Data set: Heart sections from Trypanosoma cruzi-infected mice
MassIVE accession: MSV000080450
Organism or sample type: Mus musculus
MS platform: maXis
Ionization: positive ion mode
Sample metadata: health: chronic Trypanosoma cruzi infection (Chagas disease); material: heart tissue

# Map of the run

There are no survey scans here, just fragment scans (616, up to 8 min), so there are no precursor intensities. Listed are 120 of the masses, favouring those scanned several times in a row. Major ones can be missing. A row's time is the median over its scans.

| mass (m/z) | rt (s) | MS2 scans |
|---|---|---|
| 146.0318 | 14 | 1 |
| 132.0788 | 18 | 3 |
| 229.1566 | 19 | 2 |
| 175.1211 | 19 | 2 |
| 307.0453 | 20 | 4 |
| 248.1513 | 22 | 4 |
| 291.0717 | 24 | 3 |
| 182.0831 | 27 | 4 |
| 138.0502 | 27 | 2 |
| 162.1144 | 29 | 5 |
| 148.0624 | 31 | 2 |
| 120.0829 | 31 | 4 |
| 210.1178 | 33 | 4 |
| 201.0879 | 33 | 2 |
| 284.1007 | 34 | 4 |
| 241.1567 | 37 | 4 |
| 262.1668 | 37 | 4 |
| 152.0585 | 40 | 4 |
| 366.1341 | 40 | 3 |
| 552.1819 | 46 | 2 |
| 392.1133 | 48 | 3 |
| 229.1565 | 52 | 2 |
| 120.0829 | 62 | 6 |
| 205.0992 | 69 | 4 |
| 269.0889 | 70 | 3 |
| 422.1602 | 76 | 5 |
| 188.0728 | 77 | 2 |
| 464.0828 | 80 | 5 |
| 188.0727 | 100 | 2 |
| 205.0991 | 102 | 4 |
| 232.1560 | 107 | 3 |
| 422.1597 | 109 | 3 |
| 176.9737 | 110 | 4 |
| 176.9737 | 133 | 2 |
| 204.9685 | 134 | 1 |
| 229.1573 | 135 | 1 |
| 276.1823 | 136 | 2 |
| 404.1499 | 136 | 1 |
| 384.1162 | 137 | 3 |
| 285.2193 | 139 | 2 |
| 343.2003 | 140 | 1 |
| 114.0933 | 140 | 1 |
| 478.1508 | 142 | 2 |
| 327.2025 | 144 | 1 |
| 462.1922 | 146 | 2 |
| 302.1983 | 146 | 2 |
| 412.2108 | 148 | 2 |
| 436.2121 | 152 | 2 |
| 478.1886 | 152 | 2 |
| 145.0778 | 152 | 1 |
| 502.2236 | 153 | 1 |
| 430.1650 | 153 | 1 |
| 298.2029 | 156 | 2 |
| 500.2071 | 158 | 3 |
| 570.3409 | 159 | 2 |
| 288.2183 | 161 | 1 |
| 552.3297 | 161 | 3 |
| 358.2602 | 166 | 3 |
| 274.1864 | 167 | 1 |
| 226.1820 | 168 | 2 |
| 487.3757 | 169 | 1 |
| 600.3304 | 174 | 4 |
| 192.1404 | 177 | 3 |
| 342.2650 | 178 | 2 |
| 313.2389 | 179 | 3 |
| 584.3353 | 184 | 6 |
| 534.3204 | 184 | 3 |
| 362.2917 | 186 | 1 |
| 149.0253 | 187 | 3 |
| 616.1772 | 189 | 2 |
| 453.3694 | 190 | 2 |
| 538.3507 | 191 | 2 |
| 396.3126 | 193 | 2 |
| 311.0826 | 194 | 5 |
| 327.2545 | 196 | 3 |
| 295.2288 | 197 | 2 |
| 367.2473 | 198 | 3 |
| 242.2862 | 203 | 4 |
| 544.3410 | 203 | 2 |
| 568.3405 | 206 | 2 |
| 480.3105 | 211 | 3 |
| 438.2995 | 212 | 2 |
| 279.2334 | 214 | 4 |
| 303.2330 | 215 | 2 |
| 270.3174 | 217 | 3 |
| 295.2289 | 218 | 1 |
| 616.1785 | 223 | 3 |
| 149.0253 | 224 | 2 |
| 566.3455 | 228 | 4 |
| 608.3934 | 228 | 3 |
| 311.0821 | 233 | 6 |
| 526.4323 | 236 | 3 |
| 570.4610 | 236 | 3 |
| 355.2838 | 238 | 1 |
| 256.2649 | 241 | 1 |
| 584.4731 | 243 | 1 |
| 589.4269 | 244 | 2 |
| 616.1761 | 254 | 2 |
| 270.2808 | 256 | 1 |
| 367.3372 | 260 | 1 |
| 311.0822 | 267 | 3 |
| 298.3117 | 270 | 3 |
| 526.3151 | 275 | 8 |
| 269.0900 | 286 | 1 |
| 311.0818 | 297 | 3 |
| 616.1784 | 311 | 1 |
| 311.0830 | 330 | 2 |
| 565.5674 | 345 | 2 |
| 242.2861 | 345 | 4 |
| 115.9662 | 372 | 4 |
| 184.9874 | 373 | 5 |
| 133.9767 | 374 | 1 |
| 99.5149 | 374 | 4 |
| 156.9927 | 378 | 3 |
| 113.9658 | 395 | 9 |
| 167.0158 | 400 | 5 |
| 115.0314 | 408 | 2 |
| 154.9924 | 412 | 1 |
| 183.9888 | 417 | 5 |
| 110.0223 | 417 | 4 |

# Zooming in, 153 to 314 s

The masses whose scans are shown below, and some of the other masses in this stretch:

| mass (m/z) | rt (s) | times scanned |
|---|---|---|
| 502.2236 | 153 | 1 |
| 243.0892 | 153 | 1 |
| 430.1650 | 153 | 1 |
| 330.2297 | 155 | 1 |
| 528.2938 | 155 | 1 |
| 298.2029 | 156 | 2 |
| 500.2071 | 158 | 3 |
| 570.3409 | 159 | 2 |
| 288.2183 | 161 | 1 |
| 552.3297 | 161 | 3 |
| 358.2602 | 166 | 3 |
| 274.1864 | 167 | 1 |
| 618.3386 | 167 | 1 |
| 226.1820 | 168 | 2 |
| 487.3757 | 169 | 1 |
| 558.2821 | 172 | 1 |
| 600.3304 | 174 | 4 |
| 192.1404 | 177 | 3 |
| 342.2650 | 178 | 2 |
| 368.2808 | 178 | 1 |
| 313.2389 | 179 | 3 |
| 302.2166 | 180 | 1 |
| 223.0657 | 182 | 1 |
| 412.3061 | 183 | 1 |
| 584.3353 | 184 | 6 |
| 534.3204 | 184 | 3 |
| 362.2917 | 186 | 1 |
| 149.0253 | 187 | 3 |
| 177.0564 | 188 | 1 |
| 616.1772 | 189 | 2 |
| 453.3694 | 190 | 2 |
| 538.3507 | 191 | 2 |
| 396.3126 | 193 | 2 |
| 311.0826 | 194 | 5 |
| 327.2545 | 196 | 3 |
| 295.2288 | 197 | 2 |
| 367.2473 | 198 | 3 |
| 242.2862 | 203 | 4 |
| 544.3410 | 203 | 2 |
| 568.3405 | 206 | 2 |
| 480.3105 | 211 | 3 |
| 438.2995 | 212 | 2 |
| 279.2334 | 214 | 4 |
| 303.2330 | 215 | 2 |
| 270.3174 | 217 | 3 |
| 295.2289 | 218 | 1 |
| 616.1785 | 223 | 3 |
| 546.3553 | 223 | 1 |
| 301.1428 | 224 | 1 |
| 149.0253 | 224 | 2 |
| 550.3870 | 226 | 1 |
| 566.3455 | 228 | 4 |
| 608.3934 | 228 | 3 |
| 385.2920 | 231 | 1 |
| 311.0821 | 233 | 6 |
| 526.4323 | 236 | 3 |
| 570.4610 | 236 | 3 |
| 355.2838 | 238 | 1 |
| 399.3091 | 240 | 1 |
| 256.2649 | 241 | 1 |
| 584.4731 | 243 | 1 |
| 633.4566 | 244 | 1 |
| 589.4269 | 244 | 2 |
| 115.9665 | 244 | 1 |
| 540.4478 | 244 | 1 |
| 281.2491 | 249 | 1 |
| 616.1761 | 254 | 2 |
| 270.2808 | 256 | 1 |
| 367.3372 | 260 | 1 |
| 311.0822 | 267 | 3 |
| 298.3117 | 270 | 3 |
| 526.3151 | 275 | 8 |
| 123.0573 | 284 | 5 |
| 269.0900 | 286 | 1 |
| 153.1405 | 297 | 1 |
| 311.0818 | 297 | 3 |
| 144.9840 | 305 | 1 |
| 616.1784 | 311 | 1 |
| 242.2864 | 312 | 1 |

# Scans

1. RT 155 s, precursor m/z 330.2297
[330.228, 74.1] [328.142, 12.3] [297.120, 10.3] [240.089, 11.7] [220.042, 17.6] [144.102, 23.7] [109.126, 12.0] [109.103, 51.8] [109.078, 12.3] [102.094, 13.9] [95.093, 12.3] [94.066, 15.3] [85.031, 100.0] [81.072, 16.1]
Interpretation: Ion formula probably C17H32NO5+. Much of the strong signal is not assigned to this ion.

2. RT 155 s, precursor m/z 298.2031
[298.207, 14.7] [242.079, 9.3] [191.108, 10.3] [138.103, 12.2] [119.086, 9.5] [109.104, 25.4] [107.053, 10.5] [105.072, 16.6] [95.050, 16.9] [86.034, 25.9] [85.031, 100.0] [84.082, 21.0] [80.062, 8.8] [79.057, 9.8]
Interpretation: The ion is C16H28NO4+. A better scan would help confirm this. Much of the strong signal is not assigned to this ion.

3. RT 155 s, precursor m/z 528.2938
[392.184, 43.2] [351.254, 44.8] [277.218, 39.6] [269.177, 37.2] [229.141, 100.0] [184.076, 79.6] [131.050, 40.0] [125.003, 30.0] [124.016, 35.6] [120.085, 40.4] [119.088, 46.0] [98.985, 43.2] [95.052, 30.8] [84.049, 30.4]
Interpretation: No formula scored well. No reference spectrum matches.

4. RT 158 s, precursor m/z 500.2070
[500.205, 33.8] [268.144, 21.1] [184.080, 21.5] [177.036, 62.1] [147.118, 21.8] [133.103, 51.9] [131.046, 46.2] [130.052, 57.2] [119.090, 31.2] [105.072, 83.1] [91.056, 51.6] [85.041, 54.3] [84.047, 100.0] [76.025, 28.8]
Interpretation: Fragments with one fitting formula: 85.041 C3H5N2O+. No formula scored well. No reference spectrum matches.

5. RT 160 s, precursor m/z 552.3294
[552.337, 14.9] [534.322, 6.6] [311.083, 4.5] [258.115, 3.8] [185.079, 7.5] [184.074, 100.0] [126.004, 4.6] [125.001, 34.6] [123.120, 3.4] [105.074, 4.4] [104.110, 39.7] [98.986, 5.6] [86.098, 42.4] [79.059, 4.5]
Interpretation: Tentatively the lipid PC 18:1;O (C26H50NO9P, [M+H]+). Confidence 0.72.
Peak assignments: 534.322 C26H49NO8P+ (H2O lost); 184.074 C5H15NO4P+; 125.001 C2H6O4P+

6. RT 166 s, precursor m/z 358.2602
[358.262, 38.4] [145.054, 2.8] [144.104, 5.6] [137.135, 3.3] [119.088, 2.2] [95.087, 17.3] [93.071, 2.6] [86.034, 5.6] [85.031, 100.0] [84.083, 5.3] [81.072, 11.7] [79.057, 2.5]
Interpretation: Ion formula probably C19H36NO5+. A better scan would help confirm this. Much of the strong signal is not assigned to this ion.

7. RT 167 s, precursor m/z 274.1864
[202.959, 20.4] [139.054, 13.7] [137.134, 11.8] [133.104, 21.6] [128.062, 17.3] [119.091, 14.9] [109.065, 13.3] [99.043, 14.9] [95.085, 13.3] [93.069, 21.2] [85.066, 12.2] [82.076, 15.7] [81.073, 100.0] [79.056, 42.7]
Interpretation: Ion formula probably C14H28NO2S+. A better scan would help confirm this. Much of the strong signal is not assigned to this ion.

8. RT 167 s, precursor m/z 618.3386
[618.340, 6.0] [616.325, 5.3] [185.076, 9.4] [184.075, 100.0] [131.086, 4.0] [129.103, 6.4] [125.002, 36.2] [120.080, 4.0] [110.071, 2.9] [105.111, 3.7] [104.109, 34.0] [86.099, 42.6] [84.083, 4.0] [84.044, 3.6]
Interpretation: Tentatively the lipid PC 22:4;O2 (C30H52NO10P, [M+H]+). A better scan would help confirm this. Confidence 0.54.
Peak assignments: 618.340 C30H53NO10P+ precursor; 131.086 C10H11+; 120.080 C8H10N+

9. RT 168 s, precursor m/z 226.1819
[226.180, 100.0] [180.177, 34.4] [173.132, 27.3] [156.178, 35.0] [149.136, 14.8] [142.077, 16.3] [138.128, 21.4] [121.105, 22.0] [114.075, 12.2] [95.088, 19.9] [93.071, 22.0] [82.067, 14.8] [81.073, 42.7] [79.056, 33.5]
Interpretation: Ion formula probably C13H24NO2+.

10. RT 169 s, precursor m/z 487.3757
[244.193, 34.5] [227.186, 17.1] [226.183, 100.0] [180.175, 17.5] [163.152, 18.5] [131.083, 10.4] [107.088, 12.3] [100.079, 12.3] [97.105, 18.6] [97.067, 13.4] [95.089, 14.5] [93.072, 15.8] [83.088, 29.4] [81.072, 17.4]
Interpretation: The ion is C26H51N2O6+. This ion alone may not settle the call.

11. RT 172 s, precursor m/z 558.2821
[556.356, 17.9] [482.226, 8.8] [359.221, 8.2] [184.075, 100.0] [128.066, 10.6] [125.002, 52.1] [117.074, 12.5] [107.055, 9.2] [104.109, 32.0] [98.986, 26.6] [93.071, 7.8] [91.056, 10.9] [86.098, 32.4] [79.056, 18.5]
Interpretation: Fragments with one fitting formula: 93.071 C7H9+, 86.098 C5H12N+. No formula scored well. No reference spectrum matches.

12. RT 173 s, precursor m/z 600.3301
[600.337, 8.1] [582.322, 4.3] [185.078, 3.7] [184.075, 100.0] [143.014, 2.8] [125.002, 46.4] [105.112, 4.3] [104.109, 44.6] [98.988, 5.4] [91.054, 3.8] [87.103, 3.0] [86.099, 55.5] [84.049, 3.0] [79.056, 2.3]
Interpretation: Ion formula probably C30H51NO9P+. This ion alone may not settle the call. Confidence 0.73.
Peak assignments: 600.337 C30H51NO9P+ precursor; 582.322 C30H49NO8P+ (H2O lost)

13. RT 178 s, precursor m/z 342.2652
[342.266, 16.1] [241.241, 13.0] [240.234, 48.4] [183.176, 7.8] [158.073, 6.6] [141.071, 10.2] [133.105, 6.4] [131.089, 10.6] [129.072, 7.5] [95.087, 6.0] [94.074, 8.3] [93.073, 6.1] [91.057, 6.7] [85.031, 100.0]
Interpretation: The ion is C19H36NO4+. A better scan would help confirm this. Much of the strong signal is not assigned to this ion.

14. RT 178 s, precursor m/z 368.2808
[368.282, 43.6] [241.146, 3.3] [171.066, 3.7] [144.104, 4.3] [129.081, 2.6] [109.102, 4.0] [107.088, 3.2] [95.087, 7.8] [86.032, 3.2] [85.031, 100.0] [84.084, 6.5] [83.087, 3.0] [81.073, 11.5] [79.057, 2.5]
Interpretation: The ion is C21H38NO4+. A better scan would help confirm this. Much of the strong signal is not assigned to this ion.

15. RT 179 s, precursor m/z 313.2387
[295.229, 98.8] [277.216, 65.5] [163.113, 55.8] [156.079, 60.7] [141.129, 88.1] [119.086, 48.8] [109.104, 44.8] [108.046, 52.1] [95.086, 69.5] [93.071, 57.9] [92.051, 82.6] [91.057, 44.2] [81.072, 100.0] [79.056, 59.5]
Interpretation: Ion formula probably C18H33O4+. Confidence 0.80.
Peak assignments: 295.229 C18H31O3+ (H2O lost); 277.216 C18H29O2+ (2 H2O lost); 163.113 C11H15O+; 141.129 C9H17O+; 119.086 C9H11+; 95.086 C7H11+; 93.071 C7H9+; 79.056 C6H7+

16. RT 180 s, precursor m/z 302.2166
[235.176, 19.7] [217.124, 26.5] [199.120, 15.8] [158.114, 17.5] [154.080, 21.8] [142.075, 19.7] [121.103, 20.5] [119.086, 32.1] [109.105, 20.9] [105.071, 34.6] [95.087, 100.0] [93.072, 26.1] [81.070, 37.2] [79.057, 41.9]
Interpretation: Fragments with one fitting formula: 81.070 C6H9+. No formula scored well. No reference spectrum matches.

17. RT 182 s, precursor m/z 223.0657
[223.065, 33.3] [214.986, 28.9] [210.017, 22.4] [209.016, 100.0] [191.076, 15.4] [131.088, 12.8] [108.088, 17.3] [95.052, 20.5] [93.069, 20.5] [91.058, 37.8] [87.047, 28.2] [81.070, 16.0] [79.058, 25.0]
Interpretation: Ion formula probably C9H19S3+. A better scan would help confirm this. Much of the strong signal is not assigned to this ion.

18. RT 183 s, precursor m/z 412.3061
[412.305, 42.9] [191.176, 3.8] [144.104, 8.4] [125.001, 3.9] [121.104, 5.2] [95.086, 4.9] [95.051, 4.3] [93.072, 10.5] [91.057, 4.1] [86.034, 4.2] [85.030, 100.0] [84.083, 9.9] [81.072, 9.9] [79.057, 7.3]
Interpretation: The ion is C23H42NO5+. A better scan would help confirm this. Much of the strong signal is not assigned to this ion.

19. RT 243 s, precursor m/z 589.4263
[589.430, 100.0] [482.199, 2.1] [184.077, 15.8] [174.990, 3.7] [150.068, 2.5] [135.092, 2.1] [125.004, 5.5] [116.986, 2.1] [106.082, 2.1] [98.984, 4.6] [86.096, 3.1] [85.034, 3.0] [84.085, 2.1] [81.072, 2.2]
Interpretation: Fragments with one fitting formula: 86.096 C5H12N+. Often a marker: 86.096 (leucine or isoleucine immonium); isomers are possible. No formula scored well. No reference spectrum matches.

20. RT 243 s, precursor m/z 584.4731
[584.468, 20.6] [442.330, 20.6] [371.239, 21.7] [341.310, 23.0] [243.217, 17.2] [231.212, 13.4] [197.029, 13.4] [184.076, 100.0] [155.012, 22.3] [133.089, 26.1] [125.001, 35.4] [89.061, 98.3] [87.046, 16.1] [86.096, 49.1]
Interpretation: Fragments with one fitting formula: 89.061 C4H9O2+, 86.096 C5H12N+. Often a marker: 89.061 (polyethylene glycol unit); isomers are possible. No formula scored well. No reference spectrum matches.

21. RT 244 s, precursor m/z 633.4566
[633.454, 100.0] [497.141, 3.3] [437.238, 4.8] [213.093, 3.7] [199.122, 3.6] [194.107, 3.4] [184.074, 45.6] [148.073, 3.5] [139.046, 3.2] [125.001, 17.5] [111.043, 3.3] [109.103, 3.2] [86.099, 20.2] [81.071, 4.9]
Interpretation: Fragments with one fitting formula: 81.071 C6H9+. No formula scored well. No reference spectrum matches.

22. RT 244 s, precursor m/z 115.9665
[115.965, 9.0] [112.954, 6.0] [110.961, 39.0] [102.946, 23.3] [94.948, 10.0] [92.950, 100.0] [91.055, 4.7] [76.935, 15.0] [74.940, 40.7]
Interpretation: Likely inorganic or metal-containing ion. Confidence 0.80.

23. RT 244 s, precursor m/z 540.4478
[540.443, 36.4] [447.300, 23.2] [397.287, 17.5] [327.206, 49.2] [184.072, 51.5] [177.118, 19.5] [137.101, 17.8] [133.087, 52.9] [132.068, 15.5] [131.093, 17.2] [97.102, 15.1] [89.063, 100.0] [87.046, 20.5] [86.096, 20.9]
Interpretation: Fragments with one fitting formula: 97.102 C7H13+, 86.096 C5H12N+. No formula scored well. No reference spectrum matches.

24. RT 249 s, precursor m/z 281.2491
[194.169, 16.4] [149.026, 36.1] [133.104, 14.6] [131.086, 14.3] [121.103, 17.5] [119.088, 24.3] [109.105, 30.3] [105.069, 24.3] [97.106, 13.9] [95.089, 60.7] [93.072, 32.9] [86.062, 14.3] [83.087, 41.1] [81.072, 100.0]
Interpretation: Ion formula probably C18H33O2+. Much of the strong signal is not assigned to this ion.

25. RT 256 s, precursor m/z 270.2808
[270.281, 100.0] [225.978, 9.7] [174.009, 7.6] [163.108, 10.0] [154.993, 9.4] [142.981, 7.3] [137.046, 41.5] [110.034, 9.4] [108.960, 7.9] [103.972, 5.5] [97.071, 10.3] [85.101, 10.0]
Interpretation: Ion formula probably C17H36NO+. A better scan would help confirm this.

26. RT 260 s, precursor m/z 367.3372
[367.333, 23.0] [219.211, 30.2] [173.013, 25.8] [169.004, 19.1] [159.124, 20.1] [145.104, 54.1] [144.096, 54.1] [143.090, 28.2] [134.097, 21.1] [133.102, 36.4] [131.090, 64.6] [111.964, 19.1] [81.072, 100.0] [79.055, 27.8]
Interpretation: Ion formula probably C27H43+. A better scan would help confirm this. Much of the strong signal is not assigned to this ion.

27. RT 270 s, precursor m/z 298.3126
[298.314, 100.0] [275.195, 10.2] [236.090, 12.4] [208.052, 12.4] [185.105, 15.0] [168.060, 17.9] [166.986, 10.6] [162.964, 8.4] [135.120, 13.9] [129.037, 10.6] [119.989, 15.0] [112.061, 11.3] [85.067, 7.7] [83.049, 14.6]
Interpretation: Ion formula probably C19H40NO+. A better scan would help confirm this. Much of the strong signal is not assigned to this ion.

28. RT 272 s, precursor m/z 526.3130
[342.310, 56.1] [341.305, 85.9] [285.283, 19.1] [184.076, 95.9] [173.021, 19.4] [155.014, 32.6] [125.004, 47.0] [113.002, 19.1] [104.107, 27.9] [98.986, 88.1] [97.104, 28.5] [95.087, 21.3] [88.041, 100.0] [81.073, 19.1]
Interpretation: Tentatively the lipid LPS 18:0 (C24H48NO9P, [M+H]+). Confidence 0.59.
Peak assignments: 341.305 C21H41O3+; 184.076 C12H10NO+; 173.021 C3H10O6P+; 104.107 C5H14NO+; 95.087 C7H11+; 88.041 C3H6NO2+

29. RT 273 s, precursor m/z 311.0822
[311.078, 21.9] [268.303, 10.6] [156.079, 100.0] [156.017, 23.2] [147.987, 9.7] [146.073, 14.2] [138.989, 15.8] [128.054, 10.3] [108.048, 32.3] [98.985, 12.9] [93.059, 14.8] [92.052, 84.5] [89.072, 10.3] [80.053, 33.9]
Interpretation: Likely Sulfadimethoxine, COc1cc(NS(=O)(=O)c2ccc(N)cc2)nc(OC)n1 or a close isomer (C12H14N4O4S, [M+H]+). Confidence 0.77.
Peak assignments: 311.078 C12H15N4O4S+ precursor; 128.054 C6H10NS+; 108.048 C3H10NOS+; 92.052 C3H10NS+; 89.072 C3H9N2O+
Possible structures for C12H14N4O4S [M+H]+ (probability): Sulfadimethoxine, COc1cc(NS(=O)(=O)c2ccc(N)cc2)nc(OC)n1 36%; Sulfadoxine, COc1ncnc(NS(=O)(=O)c2ccc(N)cc2)c1OC 8%; sulphamoprine, COc1cc(OC)nc(NS(=O)(=O)c2ccc(N)cc2)n1 7%; something else 49%

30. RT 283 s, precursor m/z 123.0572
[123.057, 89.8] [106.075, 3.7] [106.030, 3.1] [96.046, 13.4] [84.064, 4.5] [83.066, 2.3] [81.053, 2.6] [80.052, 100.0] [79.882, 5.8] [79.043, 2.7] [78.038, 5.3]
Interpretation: Mass differences fit HCN to 96.046, HNCO to 80.052. No formula scored well. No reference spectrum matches.

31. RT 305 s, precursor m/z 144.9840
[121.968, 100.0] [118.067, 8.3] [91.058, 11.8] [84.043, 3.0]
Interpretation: Ion formula probably C5H2N2NaS+. Much of the strong signal is not assigned to this ion.

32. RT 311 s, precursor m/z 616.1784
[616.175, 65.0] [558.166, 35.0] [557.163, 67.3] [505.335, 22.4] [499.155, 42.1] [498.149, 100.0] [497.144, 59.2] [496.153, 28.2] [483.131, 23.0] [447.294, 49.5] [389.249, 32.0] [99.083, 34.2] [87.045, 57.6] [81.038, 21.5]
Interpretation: Fragments with one fitting formula: 87.045 C4H7O2+. No formula scored well. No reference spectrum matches.

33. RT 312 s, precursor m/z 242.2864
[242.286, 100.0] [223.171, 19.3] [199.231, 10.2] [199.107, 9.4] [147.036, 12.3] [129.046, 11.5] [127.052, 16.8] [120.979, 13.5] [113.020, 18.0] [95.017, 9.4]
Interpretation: Ion formula probably C16H36N+. A better scan would help confirm this.

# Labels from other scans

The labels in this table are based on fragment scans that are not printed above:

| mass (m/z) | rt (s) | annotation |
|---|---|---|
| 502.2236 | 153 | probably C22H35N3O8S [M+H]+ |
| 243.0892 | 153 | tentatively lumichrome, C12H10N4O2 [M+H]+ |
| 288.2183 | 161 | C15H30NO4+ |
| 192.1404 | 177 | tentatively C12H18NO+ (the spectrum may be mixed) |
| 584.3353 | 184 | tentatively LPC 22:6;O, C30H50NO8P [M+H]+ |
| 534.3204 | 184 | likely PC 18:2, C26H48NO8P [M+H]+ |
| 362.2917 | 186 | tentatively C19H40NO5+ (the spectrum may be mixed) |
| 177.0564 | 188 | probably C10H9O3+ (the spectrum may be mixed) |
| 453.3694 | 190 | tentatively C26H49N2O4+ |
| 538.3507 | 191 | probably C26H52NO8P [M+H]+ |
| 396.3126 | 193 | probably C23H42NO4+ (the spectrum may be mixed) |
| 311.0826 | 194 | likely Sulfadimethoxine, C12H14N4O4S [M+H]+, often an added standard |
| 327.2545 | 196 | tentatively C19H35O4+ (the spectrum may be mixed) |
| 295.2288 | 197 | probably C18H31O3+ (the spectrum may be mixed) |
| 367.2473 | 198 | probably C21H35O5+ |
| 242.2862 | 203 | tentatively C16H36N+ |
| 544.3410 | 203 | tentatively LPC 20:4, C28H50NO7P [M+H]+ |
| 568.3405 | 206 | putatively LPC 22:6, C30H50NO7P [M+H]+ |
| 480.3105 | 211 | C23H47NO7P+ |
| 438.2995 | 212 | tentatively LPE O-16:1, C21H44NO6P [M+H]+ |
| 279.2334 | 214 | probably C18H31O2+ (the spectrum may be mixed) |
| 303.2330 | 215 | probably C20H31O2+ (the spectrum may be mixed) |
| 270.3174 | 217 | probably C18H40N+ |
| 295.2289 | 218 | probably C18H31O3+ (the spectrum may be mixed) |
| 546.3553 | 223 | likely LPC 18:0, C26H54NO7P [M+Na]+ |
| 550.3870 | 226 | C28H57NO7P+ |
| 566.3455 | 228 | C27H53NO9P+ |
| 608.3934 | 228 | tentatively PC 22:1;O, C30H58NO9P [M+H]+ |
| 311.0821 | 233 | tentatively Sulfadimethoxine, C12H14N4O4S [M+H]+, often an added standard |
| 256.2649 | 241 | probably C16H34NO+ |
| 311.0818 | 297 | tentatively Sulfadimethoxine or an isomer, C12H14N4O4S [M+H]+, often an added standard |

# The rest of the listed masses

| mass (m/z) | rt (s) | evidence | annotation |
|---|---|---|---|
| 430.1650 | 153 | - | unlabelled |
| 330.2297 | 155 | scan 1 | tentatively C17H32NO5+ (the spectrum may be mixed) |
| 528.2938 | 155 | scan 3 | unlabelled |
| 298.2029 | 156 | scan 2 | probably C16H28NO4+ (the spectrum may be mixed) |
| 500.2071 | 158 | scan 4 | unlabelled |
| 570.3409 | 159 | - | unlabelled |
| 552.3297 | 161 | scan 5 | tentatively PC 18:1;O, C26H50NO9P [M+H]+ |
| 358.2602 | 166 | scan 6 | tentatively C19H36NO5+ (the spectrum may be mixed) |
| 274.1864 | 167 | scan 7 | tentatively C14H28NO2S+ (the spectrum may be mixed) |
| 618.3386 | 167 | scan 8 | tentatively PC 22:4;O2, C30H52NO10P [M+H]+ |
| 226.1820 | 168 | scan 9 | tentatively C13H24NO2+ |
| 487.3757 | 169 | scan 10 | probably C26H51N2O6+ |
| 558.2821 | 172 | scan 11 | unlabelled |
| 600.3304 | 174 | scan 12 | tentatively C30H51NO9P+ |
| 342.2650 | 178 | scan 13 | probably C19H36NO4+ (the spectrum may be mixed) |
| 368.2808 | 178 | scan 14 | probably C21H38NO4+ (the spectrum may be mixed) |
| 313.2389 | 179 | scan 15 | tentatively C18H33O4+ |
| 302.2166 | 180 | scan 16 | unlabelled |
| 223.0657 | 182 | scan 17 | tentatively C9H19S3+ (the spectrum may be mixed) |
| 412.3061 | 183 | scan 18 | probably C23H42NO5+ (the spectrum may be mixed) |
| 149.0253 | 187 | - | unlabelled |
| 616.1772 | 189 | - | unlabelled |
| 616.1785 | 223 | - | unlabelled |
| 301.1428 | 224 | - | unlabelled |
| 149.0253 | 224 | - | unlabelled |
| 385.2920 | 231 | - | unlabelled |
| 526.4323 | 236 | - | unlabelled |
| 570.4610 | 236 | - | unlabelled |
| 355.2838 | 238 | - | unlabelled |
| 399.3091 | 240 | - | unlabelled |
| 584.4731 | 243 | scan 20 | unlabelled |
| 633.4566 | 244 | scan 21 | unlabelled |
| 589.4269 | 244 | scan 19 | unlabelled |
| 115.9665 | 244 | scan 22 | probably an inorganic or metal-containing ion |
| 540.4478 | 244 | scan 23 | unlabelled |
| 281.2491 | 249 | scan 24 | tentatively C18H33O2+ (the spectrum may be mixed) |
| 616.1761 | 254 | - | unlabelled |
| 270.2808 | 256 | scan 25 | tentatively C17H36NO+ |
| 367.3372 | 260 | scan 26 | tentatively C27H43+ (the spectrum may be mixed) |
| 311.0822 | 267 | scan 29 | likely Sulfadimethoxine or an isomer, C12H14N4O4S [M+H]+, often an added standard |
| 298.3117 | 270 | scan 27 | tentatively C19H40NO+ (the spectrum may be mixed) |
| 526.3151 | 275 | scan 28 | tentatively LPS 18:0, C24H48NO9P [M+H]+ |
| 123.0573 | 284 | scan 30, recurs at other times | unlabelled (perhaps background, or a peak's tail) |
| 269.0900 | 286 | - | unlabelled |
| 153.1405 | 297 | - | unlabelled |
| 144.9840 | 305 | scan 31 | tentatively C5H2N2NaS+ (the spectrum may be mixed) |
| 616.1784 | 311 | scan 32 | unlabelled |
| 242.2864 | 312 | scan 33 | tentatively C16H36N+ |